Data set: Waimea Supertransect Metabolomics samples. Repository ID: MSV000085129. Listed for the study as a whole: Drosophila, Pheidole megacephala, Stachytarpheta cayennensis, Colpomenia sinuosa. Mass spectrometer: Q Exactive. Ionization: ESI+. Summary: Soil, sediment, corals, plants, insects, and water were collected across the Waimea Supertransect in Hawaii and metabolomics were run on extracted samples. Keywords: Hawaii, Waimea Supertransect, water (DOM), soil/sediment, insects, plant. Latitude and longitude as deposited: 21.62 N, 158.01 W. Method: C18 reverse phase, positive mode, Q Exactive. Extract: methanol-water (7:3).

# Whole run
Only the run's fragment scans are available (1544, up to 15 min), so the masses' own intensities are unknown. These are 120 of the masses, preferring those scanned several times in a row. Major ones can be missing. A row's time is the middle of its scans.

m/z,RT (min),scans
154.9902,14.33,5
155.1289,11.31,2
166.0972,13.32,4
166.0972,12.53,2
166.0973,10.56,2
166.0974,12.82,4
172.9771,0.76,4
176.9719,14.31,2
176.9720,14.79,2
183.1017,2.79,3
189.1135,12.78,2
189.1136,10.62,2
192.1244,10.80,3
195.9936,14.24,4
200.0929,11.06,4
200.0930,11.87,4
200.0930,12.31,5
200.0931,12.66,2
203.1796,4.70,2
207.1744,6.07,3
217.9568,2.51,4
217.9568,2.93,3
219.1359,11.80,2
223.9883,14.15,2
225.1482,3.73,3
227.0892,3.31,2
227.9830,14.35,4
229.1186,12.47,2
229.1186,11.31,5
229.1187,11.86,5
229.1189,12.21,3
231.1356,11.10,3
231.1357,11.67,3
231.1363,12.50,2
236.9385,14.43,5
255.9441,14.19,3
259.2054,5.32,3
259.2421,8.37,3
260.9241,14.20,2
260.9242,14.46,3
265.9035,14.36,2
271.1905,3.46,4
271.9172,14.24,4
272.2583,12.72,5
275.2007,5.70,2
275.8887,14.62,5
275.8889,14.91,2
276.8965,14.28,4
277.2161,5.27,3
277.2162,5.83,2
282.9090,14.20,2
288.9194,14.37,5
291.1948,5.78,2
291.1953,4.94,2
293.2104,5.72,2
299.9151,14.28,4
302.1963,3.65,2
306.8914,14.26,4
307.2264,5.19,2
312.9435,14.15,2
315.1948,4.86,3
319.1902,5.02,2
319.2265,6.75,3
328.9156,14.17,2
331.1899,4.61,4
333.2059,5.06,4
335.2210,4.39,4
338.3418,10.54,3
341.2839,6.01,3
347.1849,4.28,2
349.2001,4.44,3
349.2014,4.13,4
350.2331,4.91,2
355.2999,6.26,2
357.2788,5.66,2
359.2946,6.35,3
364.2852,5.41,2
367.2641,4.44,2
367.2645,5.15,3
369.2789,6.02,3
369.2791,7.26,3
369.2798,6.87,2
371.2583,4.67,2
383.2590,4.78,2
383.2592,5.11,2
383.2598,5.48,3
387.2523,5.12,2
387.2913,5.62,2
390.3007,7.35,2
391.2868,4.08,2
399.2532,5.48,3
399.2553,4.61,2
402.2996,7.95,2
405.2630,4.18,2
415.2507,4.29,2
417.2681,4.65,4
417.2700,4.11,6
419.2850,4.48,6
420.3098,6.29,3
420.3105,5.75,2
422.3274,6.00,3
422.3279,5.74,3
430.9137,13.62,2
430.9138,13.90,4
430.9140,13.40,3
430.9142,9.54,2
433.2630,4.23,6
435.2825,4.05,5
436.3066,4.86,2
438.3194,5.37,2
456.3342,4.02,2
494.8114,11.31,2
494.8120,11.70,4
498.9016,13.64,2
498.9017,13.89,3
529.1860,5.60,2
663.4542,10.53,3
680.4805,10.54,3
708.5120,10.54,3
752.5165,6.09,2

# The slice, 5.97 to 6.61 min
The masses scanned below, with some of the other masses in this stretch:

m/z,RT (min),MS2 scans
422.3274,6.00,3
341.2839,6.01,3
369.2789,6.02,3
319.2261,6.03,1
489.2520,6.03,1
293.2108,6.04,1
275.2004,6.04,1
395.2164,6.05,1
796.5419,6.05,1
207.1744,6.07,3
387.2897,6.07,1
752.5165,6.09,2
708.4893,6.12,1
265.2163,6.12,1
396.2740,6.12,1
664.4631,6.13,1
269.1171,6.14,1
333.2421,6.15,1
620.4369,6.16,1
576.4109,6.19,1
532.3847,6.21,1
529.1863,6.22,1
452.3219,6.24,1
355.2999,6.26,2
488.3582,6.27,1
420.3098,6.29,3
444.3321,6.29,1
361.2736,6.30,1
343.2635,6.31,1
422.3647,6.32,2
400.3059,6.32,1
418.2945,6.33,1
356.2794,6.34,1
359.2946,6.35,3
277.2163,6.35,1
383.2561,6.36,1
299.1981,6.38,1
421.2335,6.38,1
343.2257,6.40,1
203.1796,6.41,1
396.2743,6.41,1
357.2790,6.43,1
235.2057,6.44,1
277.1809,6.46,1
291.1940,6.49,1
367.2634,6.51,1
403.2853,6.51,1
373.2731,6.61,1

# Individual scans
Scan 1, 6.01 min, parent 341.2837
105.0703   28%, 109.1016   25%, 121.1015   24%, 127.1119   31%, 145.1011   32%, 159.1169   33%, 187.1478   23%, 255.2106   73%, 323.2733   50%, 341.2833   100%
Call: Ion formula C24H37O+; adduct and structure open. Class: Steroids and steroid derivatives.
Fragment ions:
  341.2833 C24H37O+ (precursor)
  323.2733 C24H35+ (H2O lost)
  255.2106 C19H27+ (C5H10O lost)
  187.1478 C14H19+
  159.1169 C12H15+
  145.1011 C11H13+
  127.1119 C8H15O+
  109.1016 C8H13+
  105.0703 C8H9+

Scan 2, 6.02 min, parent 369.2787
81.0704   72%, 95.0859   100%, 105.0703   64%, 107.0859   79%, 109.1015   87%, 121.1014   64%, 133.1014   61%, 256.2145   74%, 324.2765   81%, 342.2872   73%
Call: Ion formula probably C25H37O2+.
Ranked candidates for C25H36O2 [M+H]+:
  Variecolin, C=C(C)C1CCC2(C)CCC3(C)CC4C(C)CC(=O)C4C(C=O)=CCC3C12, p=25%
  something else, p=75%
Fragment ions:
  133.1014 C10H13+
  109.1015 C8H13+
  107.0859 C8H11+
  105.0703 C8H9+
  95.0859 C7H11+
  81.0704 C6H9+

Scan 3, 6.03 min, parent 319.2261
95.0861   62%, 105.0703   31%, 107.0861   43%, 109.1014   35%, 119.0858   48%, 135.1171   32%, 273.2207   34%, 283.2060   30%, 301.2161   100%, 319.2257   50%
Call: Ion formula C20H31O3+; adduct and structure open.
Fragment ions:
  319.2257 C20H31O3+ (precursor)
  301.2161 C20H29O2+ (H2O lost)
  283.2060 C20H27O+ (2 H2O lost)
  273.2207 C19H29O+ (CH2O2 lost)
  135.1171 C10H15+
  119.0858 C9H11+
  109.1014 C8H13+
  107.0861 C8H11+
  105.0703 C8H9+
  95.0861 C7H11+

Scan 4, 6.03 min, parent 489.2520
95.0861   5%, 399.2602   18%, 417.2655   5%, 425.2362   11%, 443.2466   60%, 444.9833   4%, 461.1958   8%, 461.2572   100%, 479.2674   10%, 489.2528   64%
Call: Precursor loses CO to 461.2572, CH2O2 to 443.2466, CH2O2 + H2O to 425.2362. Fragments with one fitting formula: 95.0861 C7H11+. No confident formula. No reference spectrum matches.

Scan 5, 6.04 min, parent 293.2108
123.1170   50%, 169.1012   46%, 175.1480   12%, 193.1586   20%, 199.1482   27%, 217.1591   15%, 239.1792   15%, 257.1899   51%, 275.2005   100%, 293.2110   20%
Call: Ion formula C18H29O3+; adduct and structure open.
Fragment ions:
  293.2110 C18H29O3+ (precursor)
  275.2005 C18H27O2+ (H2O lost)
  257.1899 C18H25O+ (2 H2O lost)
  239.1792 C18H23+ (3 H2O lost)
  217.1591 C15H21O+ (C3H8O2 lost)
  199.1482 C15H19+
  193.1586 C13H21O+
  175.1480 C13H19+
  123.1170 C9H15+

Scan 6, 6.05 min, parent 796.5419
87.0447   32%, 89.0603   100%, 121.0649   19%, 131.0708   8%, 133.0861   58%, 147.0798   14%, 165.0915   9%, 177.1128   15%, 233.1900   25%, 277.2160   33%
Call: Likely formula C40H74O14 ([M+NH4]+, ion C40H78NO14+). Class: Benzene and substituted derivatives.
Ranked candidates for C40H74O14 [M+NH4]+:
  Triton X-100.13, CC(C)(C)CC(C)(C)c1ccc(OCCOCCOCCOCCOCCOCCOCCOCCOCCOCCOCCOCCOCCO)cc1, p=48%
  CCCCCCCCc1ccc(OCCOCCOCCOCCOCCOCCOCCOCCOCCOCCOCCOCCOCCO)cc1, p=15%
  something else, p=37%
Fragment ions:
  277.2160 C18H29O2+
  233.1900 C16H25O+
  177.1128 C8H17O4+
  165.0915 C10H13O2+
  133.0861 C6H13O3+
  131.0708 C6H11O3+
  121.0649 C8H9O+
  89.0603 C4H9O2+
  87.0447 C4H7O2+

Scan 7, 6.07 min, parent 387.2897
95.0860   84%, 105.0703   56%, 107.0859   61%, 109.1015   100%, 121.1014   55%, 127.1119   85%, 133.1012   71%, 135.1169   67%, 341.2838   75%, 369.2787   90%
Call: Ion formula C25H39O3+; adduct and structure open. Class: Prenol lipids.
Fragment ions:
  369.2787 C25H37O2+ (H2O lost)
  341.2838 C24H37O+ (CH2O2 lost)
  135.1169 C10H15+
  133.1012 C10H13+
  127.1119 C8H15O+
  109.1015 C8H13+
  107.0859 C8H11+
  105.0703 C8H9+
  95.0860 C7H11+

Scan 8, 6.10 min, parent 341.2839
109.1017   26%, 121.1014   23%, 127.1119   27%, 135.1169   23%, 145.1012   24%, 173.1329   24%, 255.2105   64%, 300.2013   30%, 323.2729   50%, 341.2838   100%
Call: Ion formula C24H37O+; adduct and structure open. Class: Steroids and steroid derivatives.
Fragment ions:
  341.2838 C24H37O+ (precursor)
  323.2729 C24H35+ (H2O lost)
  255.2105 C19H27+ (C5H10O lost)
  173.1329 C13H17+
  145.1012 C11H13+
  135.1169 C10H15+
  127.1119 C8H15O+
  109.1017 C8H13+

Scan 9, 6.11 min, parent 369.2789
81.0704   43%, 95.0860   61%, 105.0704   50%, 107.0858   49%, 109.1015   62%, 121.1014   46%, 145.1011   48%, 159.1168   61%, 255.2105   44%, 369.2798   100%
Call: Ion formula C25H37O2+; adduct and structure open. Class: Prenol lipids.
Fragment ions:
  369.2798 C25H37O2+ (precursor)
  255.2105 C19H27+
  159.1168 C12H15+
  145.1011 C11H13+
  109.1015 C8H13+
  107.0858 C8H11+
  105.0704 C8H9+
  95.0860 C7H11+
  81.0704 C6H9+

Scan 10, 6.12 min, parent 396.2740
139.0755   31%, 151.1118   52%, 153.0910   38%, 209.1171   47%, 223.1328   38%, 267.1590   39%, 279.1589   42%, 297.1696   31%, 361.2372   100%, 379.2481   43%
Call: Likely formula C22H34O5 ([M+NH4]+, ion C22H38NO5+).
Fragment ions:
  379.2481 C22H35O5+ (NH3 lost)
  361.2372 C22H33O4+ (H2O + NH3 lost)
  297.1696 C16H25O5+ (C6H13N lost)
  279.1589 C16H23O4+
  267.1590 C15H23O4+
  223.1328 C13H19O3+
  209.1171 C12H17O3+
  153.0910 C9H13O2+
  151.1118 C10H15O+
  139.0755 C8H11O2+

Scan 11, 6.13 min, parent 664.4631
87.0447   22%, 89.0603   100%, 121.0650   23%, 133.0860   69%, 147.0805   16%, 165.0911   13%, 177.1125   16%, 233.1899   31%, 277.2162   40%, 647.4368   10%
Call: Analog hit: Nonoxynol-9 | CCCCCCCCCc1ccc(OCCOCCOCCOCCOCCOCCOCCOCCOCCO)cc1 | [M+NH4]+ | delta +30.0106 | +CH2O. Ion C34H66NO11+, neutral C34H62O11. The scaffold is a hypothesis.
Fragment ions:
  647.4368 C34H63O11+ (NH3 lost)
  277.2162 C18H29O2+
  177.1125 C8H17O4+
  165.0911 C10H13O2+
  147.0805 C10H11O+
  133.0860 C6H13O3+
  121.0650 C8H9O+
  89.0603 C4H9O2+
  87.0447 C4H7O2+

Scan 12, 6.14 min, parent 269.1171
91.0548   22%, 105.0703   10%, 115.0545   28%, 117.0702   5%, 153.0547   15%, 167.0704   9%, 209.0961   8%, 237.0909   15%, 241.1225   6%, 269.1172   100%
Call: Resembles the [M+H]+ spectrum of Obtusaquinone (COC1=CC(=O)C(O)=CC1=CC=Cc1ccccc1, m/z 255.1016); the precursor differs by +CH2. Formula C17H16O3, [M+H]+. The scaffold is a hypothesis.
Fragment ions:
  269.1172 C17H17O3+ (precursor)
  237.0909 C16H13O2+ (CH4O lost)
  209.0961 C15H13O+ (C2H4O2 lost)
  167.0704 C9H11O3+
  153.0547 C8H9O3+
  117.0702 C9H9+
  115.0545 C9H7+
  105.0703 C8H9+
  91.0548 C7H7+

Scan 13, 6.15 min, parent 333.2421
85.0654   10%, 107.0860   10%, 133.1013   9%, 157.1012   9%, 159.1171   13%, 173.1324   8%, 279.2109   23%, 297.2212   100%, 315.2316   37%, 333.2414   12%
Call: [M+H]+ of C21H32O3; a weak lead is Alfaxalone, CC(=O)C1CCC2C3CCC4CC(O)CCC4(C)C3C(=O)CC12C or something close to it. Class: Steroids and steroid derivatives.
Ranked candidates for C21H32O3 [M+H]+:
  Alfaxalone, CC(=O)C1CCC2C3CCC4CC(O)CCC4(C)C3C(=O)CC12C, p=45%
  CC(=O)C1CCC2C3CCC4CC(O)CCC4(C)C3C3OC3C12C, p=7%
  CC(=O)C1CCC2C3CCC4CC(O)CCC4(C)C34OC4CC12C, p=5%
  CC1OC2C(=O)C3C(CCC4CC(O)CCC43C)C3CCC1C23C, p=5%
  CC(=O)C1CCC2C3CCC4CCC(O)CC4(C)C3C(=O)CC12C, p=5%
  something else, p=33%
Fragment ions:
  333.2414 C21H33O3+ (precursor)
  315.2316 C21H31O2+ (H2O lost)
  297.2212 C21H29O+ (2 H2O lost)
  279.2109 C21H27+ (3 H2O lost)
  173.1324 C13H17+
  159.1171 C12H15+
  157.1012 C12H13+
  133.1013 C10H13+
  107.0860 C8H11+
  85.0654 C5H9O+

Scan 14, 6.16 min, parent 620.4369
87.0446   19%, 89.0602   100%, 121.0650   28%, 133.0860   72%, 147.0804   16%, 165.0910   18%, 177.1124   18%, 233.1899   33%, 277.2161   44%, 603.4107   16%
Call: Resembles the [M+NH4]+ spectrum of Nonoxynol-9 (CCCCCCCCCc1ccc(OCCOCCOCCOCCOCCOCCOCCOCCOCCO)cc1, m/z 634.4525); the precursor differs by -CH2. Formula C32H58O10, [M+NH4]+. Reads as one CH2 fewer (demethylated form or lower homolog). Treat the relationship as a lead only.
Fragment ions:
  603.4107 C32H59O10+ (NH3 lost)
  277.2161 C18H29O2+
  233.1899 C16H25O+
  177.1124 C8H17O4+
  165.0910 C10H13O2+
  147.0804 C10H11O+
  133.0860 C6H13O3+
  121.0650 C8H9O+
  89.0602 C4H9O2+
  87.0446 C4H7O2+

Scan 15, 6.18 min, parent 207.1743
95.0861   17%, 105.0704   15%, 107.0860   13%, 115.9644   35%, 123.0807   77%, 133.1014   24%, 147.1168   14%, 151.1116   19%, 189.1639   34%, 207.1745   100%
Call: Ion formula C14H23O+; adduct and structure open.
Fragment ions:
  207.1745 C14H23O+ (precursor)
  189.1639 C14H21+ (H2O lost)
  151.1116 C10H15O+ (C4H8 lost)
  147.1168 C11H15+ (C3H8O lost)
  133.1014 C10H13+ (C4H10O lost)
  123.0807 C8H11O+ (C6H12 lost)
  107.0860 C8H11+
  105.0704 C8H9+
  95.0861 C7H11+

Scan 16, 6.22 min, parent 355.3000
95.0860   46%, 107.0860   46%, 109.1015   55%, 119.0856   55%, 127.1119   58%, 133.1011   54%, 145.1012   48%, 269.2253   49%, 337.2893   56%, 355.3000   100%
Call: Ion formula C25H39O+; adduct and structure open.
Fragment ions:
  355.3000 C25H39O+ (precursor)
  337.2893 C25H37+ (H2O lost)
  145.1012 C11H13+
  133.1011 C10H13+
  127.1119 C8H15O+
  119.0856 C9H11+
  109.1015 C8H13+
  107.0860 C8H11+
  95.0860 C7H11+

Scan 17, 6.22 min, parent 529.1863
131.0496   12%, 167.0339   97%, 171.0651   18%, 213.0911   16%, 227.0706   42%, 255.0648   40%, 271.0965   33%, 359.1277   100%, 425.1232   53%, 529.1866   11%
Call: Likely formula C31H28O8 ([M+H]+, ion C31H29O8+).
Fragment ions:
  529.1866 C31H29O8+ (precursor)
  425.1232 C23H21O8+
  359.1277 C23H19O4+
  271.0965 C16H15O4+
  255.0648 C15H11O4+
  227.0706 C14H11O3+
  213.0911 C14H13O2+
  171.0651 C8H11O4+
  167.0339 C8H7O4+
  131.0496 C9H7O+

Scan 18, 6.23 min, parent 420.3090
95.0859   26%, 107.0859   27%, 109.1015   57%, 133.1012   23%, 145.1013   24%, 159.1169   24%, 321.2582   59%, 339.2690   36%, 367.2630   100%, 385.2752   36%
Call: Ion formula probably C25H42NO4+.
Fragment ions:
  385.2752 C25H37O3+ (H2O + NH3 lost)
  367.2630 C25H35O2+ (2 H2O + NH3 lost)
  339.2690 C24H35O+
  321.2582 C24H33+
  159.1169 C12H15+
  145.1013 C11H13+
  133.1012 C10H13+
  109.1015 C8H13+
  107.0859 C8H11+
  95.0859 C7H11+

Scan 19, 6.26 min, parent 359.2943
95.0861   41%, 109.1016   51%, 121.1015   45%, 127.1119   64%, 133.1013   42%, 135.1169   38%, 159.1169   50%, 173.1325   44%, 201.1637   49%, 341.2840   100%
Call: Ion formula C24H39O2+; adduct and structure open.
Fragment ions:
  341.2840 C24H37O+ (H2O lost)
  201.1637 C15H21+
  173.1325 C13H17+
  159.1169 C12H15+
  135.1169 C10H15+
  133.1013 C10H13+
  127.1119 C8H15O+
  109.1016 C8H13+
  95.0861 C7H11+

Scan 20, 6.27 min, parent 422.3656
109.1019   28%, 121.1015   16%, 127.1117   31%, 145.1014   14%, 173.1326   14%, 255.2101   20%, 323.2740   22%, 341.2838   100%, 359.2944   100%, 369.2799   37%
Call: Fragments with one fitting formula: 173.1326 C13H17+, 145.1014 C11H13+, 109.1019 C8H13+. No confident formula. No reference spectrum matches.

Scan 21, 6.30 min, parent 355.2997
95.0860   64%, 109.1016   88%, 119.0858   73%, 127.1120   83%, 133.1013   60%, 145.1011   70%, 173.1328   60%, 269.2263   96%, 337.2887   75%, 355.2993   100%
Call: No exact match. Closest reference: 24-oxocholesterol (LMST01010133), CC(C)C(=O)CCC(C)C1CCC2C3CC=C4CC(O)CCC4(C)C3CCC12C ([M+H-H2O]+ 383.3308), shifted by -28.0313 (-C2H4). That gives C25H39O+. Treat the relationship as a lead only.
Fragment ions:
  355.2993 C25H39O+ (precursor)
  337.2887 C25H37+ (H2O lost)
  269.2263 C20H29+ (C5H10O lost)
  173.1328 C13H17+
  145.1011 C11H13+
  133.1013 C10H13+
  127.1120 C8H15O+
  119.0858 C9H11+
  109.1016 C8H13+
  95.0860 C7H11+

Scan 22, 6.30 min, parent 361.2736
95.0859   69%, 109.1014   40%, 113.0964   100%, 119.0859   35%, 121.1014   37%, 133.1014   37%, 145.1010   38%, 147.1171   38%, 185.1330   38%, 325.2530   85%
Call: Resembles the [M+H-2H2O]+ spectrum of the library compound (CC1CCC2(CO)C(C(=O)O)=CCCC2C1(C)CCC(CO)CCO, m/z 319.2268); the precursor differs by +C3H6. That gives C23H37O3+. The link is tentative.
Fragment ions:
  325.2530 C23H33O+ (2 H2O lost)
  185.1330 C14H17+
  147.1171 C11H15+
  145.1010 C11H13+
  133.1014 C10H13+
  119.0859 C9H11+
  113.0964 C7H13O+
  109.1014 C8H13+
  95.0859 C7H11+

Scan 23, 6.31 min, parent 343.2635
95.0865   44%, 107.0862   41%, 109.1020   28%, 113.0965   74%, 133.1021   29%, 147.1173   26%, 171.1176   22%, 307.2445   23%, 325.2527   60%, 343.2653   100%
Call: Ion formula C23H35O2+; adduct and structure open.
Fragment ions:
  343.2653 C23H35O2+ (precursor)
  325.2527 C23H33O+ (H2O lost)
  171.1176 C13H15+
  147.1173 C11H15+
  133.1021 C10H13+
  113.0965 C7H13O+
  109.1020 C8H13+
  107.0862 C8H11+
  95.0865 C7H11+

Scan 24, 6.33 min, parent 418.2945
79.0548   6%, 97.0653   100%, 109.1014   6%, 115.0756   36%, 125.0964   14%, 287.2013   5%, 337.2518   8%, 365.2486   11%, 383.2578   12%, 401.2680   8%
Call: Ion formula C25H40NO4+; adduct and structure open.
Fragment ions:
  401.2680 C25H37O4+ (NH3 lost)
  383.2578 C25H35O3+ (H2O + NH3 lost)
  365.2486 C25H33O2+ (2 H2O + NH3 lost)
  287.2013 C19H27O2+
  125.0964 C8H13O+
  115.0756 C6H11O2+
  109.1014 C8H13+
  97.0653 C6H9O+
  79.0548 C6H7+

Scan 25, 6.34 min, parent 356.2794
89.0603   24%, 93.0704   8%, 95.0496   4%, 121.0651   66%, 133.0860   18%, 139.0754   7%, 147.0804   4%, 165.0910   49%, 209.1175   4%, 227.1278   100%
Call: Ion formula C20H38NO4+; adduct and structure open.
Fragment ions:
  227.1278 C12H19O4+
  165.0910 C10H13O2+
  139.0754 C8H11O2+
  121.0651 C8H9O+
  93.0704 C7H9+

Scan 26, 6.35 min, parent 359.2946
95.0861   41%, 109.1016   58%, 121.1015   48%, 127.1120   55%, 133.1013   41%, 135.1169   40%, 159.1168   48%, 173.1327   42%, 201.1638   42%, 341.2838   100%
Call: Ion formula C24H39O2+; adduct and structure open.
Fragment ions:
  341.2838 C24H37O+ (H2O lost)
  201.1638 C15H21+
  173.1327 C13H17+
  159.1168 C12H15+
  135.1169 C10H15+
  133.1013 C10H13+
  127.1120 C8H15O+
  109.1016 C8H13+
  95.0861 C7H11+

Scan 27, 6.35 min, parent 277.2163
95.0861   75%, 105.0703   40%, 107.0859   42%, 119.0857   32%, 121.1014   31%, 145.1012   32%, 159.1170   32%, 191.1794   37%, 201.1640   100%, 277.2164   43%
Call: Ion formula C18H29O2+; adduct and structure open.
Fragment ions:
  277.2164 C18H29O2+ (precursor)
  201.1640 C15H21+ (C3H8O2 lost)
  191.1794 C14H23+ (C4H6O2 lost)
  159.1170 C12H15+
  145.1012 C11H13+
  119.0857 C9H11+
  107.0859 C8H11+
  105.0703 C8H9+
  95.0861 C7H11+

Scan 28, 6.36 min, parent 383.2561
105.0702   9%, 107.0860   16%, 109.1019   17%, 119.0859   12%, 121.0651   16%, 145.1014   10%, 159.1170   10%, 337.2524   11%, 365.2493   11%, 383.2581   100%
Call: Ion formula probably C23H36NaO3+.
Ranked candidates for C23H36O3 [M+Na]+:
  Drostanolone propionate, CCC(=O)OC1CCC2C3CCC4CC(=O)C(C)CC4(C)C3CCC12C, p=25%
  something else, p=75%
Fragment ions:
  383.2581 C23H36NaO3+ (precursor)
  337.2524 C22H34NaO+ (CH2O2 lost)
  159.1170 C12H15+
  145.1014 C11H13+
  121.0651 C8H9O+
  119.0859 C9H11+
  109.1019 C8H13+
  107.0860 C8H11+
  105.0702 C8H9+

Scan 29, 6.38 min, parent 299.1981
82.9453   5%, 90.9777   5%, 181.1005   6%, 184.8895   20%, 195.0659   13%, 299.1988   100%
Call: Ion formula probably C18H28NaO2+.

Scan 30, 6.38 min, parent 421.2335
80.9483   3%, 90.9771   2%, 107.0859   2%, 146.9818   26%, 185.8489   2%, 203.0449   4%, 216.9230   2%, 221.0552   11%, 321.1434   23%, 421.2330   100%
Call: Likely formula C18H39O7P ([M+Na]+, ion C18H39NaO7P+). Class: Organic phosphoric acids and derivatives.
Ranked candidates for C18H39O7P [M+Na]+:
  Tri(butoxyethyl)phosphate, CCCCOCCOP(=O)(OCCOCCCC)OCCOCCCC, p=17%
  something else, p=83%
Fragment ions:
  421.2330 C18H39NaO7P+ (precursor)
  321.1434 C12H27NaO6P+
  221.0552 C6H15NaO5P+
  203.0449 C6H13NaO4P+
  146.9818 C2H5NaO4P+
  107.0859 C8H11+

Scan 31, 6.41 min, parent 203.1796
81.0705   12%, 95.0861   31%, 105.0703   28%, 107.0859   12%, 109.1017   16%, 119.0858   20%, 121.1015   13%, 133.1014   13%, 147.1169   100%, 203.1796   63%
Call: Ion formula C15H23+; adduct and structure open.
Fragment ions:
  203.1796 C15H23+ (precursor)
  147.1169 C11H15+ (C4H8 lost)
  133.1014 C10H13+ (C5H10 lost)
  119.0858 C9H11+ (C6H12 lost)
  109.1017 C8H13+ (C7H10 lost)
  107.0859 C8H11+ (C7H12 lost)
  105.0703 C8H9+ (C7H14 lost)
  95.0861 C7H11+
  81.0705 C6H9+

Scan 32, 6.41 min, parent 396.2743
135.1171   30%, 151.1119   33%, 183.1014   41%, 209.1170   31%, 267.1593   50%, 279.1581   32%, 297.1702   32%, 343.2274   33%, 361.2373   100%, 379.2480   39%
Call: Likely formula C22H34O5 ([M+NH4]+, ion C22H38NO5+).
Fragment ions:
  379.2480 C22H35O5+ (NH3 lost)
  361.2373 C22H33O4+ (H2O + NH3 lost)
  343.2274 C22H31O3+ (2 H2O + NH3 lost)
  297.1702 C16H25O5+ (C6H13N lost)
  267.1593 C15H23O4+
  209.1170 C12H17O3+
  183.1014 C10H15O3+
  151.1119 C10H15O+
  135.1171 C10H15+

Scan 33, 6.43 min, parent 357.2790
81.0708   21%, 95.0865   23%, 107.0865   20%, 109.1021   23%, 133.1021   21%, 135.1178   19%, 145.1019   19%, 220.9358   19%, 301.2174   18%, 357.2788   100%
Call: Ion formula C24H37O2+; adduct and structure open.
Fragment ions:
  357.2788 C24H37O2+ (precursor)
  301.2174 C20H29O2+ (C4H8 lost)
  145.1019 C11H13+
  135.1178 C10H15+
  133.1021 C10H13+
  109.1021 C8H13+
  107.0865 C8H11+
  95.0865 C7H11+
  81.0708 C6H9+

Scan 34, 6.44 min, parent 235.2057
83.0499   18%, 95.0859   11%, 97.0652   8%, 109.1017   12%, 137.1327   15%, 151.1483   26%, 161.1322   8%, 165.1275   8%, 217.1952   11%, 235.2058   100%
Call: Ion formula C16H27O+; adduct and structure open.
Fragment ions:
  235.2058 C16H27O+ (precursor)
  217.1952 C16H25+ (H2O lost)
  165.1275 C11H17O+ (C5H10 lost)
  161.1322 C12H17+ (C4H10O lost)
  151.1483 C11H19+ (C5H8O lost)
  137.1327 C10H17+ (C6H10O lost)
  109.1017 C8H13+
  97.0652 C6H9O+
  95.0859 C7H11+
  83.0499 C5H7O+

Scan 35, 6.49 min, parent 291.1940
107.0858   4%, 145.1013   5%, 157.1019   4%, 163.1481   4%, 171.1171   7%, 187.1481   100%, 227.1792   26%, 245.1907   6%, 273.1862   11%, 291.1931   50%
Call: Ion formula probably C18H27O3+. This scan alone may not settle the call.
Fragment ions:
  291.1931 C18H27O3+ (precursor)
  273.1862 C18H25O2+ (H2O lost)
  245.1907 C17H25O+ (CH2O2 lost)
  227.1792 C17H23+ (CH2O2 + H2O lost)
  187.1481 C14H19+
  171.1171 C13H15+
  145.1013 C11H13+

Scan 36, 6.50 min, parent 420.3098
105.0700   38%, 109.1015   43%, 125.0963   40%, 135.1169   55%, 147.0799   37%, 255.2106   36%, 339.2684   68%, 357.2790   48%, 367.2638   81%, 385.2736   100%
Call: Likely formula C25H38O4 ([M+NH4]+, ion C25H42NO4+).
Fragment ions:
  385.2736 C25H37O3+ (H2O + NH3 lost)
  367.2638 C25H35O2+ (2 H2O + NH3 lost)
  357.2790 C24H37O2+ (CH5NO2 lost)
  339.2684 C24H35O+
  255.2106 C19H27+
  147.0799 C10H11O+
  135.1169 C10H15+
  125.0963 C8H13O+
  109.1015 C8H13+
  105.0700 C8H9+

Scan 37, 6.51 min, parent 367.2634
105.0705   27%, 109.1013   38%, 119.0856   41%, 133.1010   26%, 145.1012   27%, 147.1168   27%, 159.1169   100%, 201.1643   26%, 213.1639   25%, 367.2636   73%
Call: Ion formula C25H35O2+; adduct and structure open.
Fragment ions:
  367.2636 C25H35O2+ (precursor)
  213.1639 C16H21+
  201.1643 C15H21+
  159.1169 C12H15+
  147.1168 C11H15+
  145.1012 C11H13+
  133.1010 C10H13+
  119.0856 C9H11+
  109.1013 C8H13+
  105.0705 C8H9+

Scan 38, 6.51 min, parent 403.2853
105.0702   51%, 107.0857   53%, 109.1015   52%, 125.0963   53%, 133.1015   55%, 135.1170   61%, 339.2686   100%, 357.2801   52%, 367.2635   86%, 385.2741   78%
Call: Level 3: related to the [M+H-H2O]+ ion of Asiatic Acid, CC1CCC2(C(=O)O)CCC3(C)C(=CCC4C5(C)CC(O)C(O)C(C)(CO)C5CCC43C)C2C1C, with -C5H8 (-68.0626 Da). That gives C25H39O4+. The scaffold is a hypothesis.
Fragment ions:
  385.2741 C25H37O3+ (H2O lost)
  367.2635 C25H35O2+ (2 H2O lost)
  357.2801 C24H37O2+ (CH2O2 lost)
  339.2686 C24H35O+ (CH2O2 + H2O lost)
  135.1170 C10H15+
  133.1015 C10H13+
  125.0963 C8H13O+
  109.1015 C8H13+
  107.0857 C8H11+
  105.0702 C8H9+

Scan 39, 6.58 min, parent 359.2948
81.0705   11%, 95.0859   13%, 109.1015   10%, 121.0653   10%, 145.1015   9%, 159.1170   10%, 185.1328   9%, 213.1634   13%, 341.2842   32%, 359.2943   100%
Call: Ion formula C24H39O2+; adduct and structure open. Class: Steroids and steroid derivatives.
Ranked candidates:
  CC(CCCO)C1CCC2=C3CCC4CC(O)CCC4(C)C3CC(O)C21C as [M+H-H2O]+, p=17%
  5beta-Cholane-3alpha,7alpha,12alpha,24-tetrol, CC(CCCO)C1CCC2C3C(O)CC4CC(O)CCC4(C)C3CC(O)C12C as [M+H-2H2O]+, p=7%
  something else, p=76%
Fragment ions:
  359.2943 C24H39O2+ (precursor)
  341.2842 C24H37O+ (H2O lost)
  213.1634 C16H21+
  185.1328 C14H17+
  159.1170 C12H15+
  145.1015 C11H13+
  121.0653 C8H9O+
  109.1015 C8H13+
  95.0859 C7H11+
  81.0705 C6H9+

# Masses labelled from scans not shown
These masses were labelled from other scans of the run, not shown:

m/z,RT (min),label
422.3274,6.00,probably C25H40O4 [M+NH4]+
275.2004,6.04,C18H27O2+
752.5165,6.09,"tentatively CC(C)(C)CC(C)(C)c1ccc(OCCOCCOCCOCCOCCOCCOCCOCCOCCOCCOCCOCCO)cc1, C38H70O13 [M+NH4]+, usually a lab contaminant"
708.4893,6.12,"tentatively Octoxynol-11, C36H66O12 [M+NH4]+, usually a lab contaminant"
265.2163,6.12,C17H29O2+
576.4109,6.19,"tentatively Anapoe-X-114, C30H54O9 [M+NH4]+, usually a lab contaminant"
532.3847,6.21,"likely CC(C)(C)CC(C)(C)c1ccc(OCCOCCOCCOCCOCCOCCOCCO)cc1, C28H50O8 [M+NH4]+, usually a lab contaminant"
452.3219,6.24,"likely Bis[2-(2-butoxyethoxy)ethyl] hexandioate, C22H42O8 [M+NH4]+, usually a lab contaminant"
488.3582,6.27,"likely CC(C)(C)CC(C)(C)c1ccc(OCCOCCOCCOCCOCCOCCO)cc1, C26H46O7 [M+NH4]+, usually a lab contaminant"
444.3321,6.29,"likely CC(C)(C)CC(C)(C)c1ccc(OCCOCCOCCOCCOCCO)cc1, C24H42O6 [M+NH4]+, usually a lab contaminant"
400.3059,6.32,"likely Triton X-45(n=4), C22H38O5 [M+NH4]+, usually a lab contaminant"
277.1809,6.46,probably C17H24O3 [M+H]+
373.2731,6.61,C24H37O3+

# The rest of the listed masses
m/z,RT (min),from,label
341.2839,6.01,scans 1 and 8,C24H37O+
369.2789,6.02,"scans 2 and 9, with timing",probably [M+H-2H2O]+ of the molecule that gives 422.3274 (C25H40O4)
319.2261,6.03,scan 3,C20H31O3+
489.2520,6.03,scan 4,not assigned
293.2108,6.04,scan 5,C18H29O3+
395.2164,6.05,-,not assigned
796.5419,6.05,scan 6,"probably C40H74O14 [M+NH4]+, in a PEG-type series, so probably a contaminant"
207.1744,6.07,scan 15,C14H23O+
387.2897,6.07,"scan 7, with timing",probably [M+H-H2O]+ of the molecule that gives 422.3274 (C25H40O4)
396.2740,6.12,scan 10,probably C22H34O5 [M+NH4]+
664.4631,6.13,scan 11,"probably C34H62O11 [M+NH4]+, in a PEG-type series, so probably a contaminant"
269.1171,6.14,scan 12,probably C17H16O3 [M+H]+
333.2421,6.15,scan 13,"tentatively Alfaxalone or an isomer, C21H32O3 [M+H]+"
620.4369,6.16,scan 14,"probably C32H58O10 [M+NH4]+, in a PEG-type series, so probably a contaminant"
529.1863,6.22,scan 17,probably C31H28O8 [M+H]+
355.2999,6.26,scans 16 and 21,C25H39O+
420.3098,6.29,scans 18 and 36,probably C25H38O4 [M+NH4]+
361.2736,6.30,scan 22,C23H37O3+
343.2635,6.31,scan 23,C23H35O2+
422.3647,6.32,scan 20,not assigned
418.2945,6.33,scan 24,C25H40NO4+
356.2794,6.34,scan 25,"C20H38NO4+, in a PEG-type series, so probably a contaminant"
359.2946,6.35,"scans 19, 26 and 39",C24H39O2+
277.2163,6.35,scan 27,C18H29O2+
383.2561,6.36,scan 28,tentatively C23H36NaO3+
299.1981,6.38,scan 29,tentatively C18H28NaO2+
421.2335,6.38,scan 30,probably C18H39O7P [M+Na]+
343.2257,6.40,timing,probably [M+H-2H2O]+ of the molecule that gives 396.2743 (C22H34O5)
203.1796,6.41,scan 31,C15H23+
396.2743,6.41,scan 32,probably C22H34O5 [M+NH4]+
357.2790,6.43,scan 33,C24H37O2+
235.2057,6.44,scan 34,C16H27O+
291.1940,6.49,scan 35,tentatively C18H27O3+
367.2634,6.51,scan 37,C25H35O2+
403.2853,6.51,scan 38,C25H39O4+

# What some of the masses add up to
- At 6.00 min, 3 masses probably come from one molecule, C25H40O4: 422.3274 [M+NH4]+, 387.2897 [M+H-H2O]+ and 369.2789 [M+H-2H2O]+.
- At 6.41 min, 2 masses probably come from one molecule, C22H34O5: 396.2743 [M+NH4]+ and 343.2257 [M+H-2H2O]+.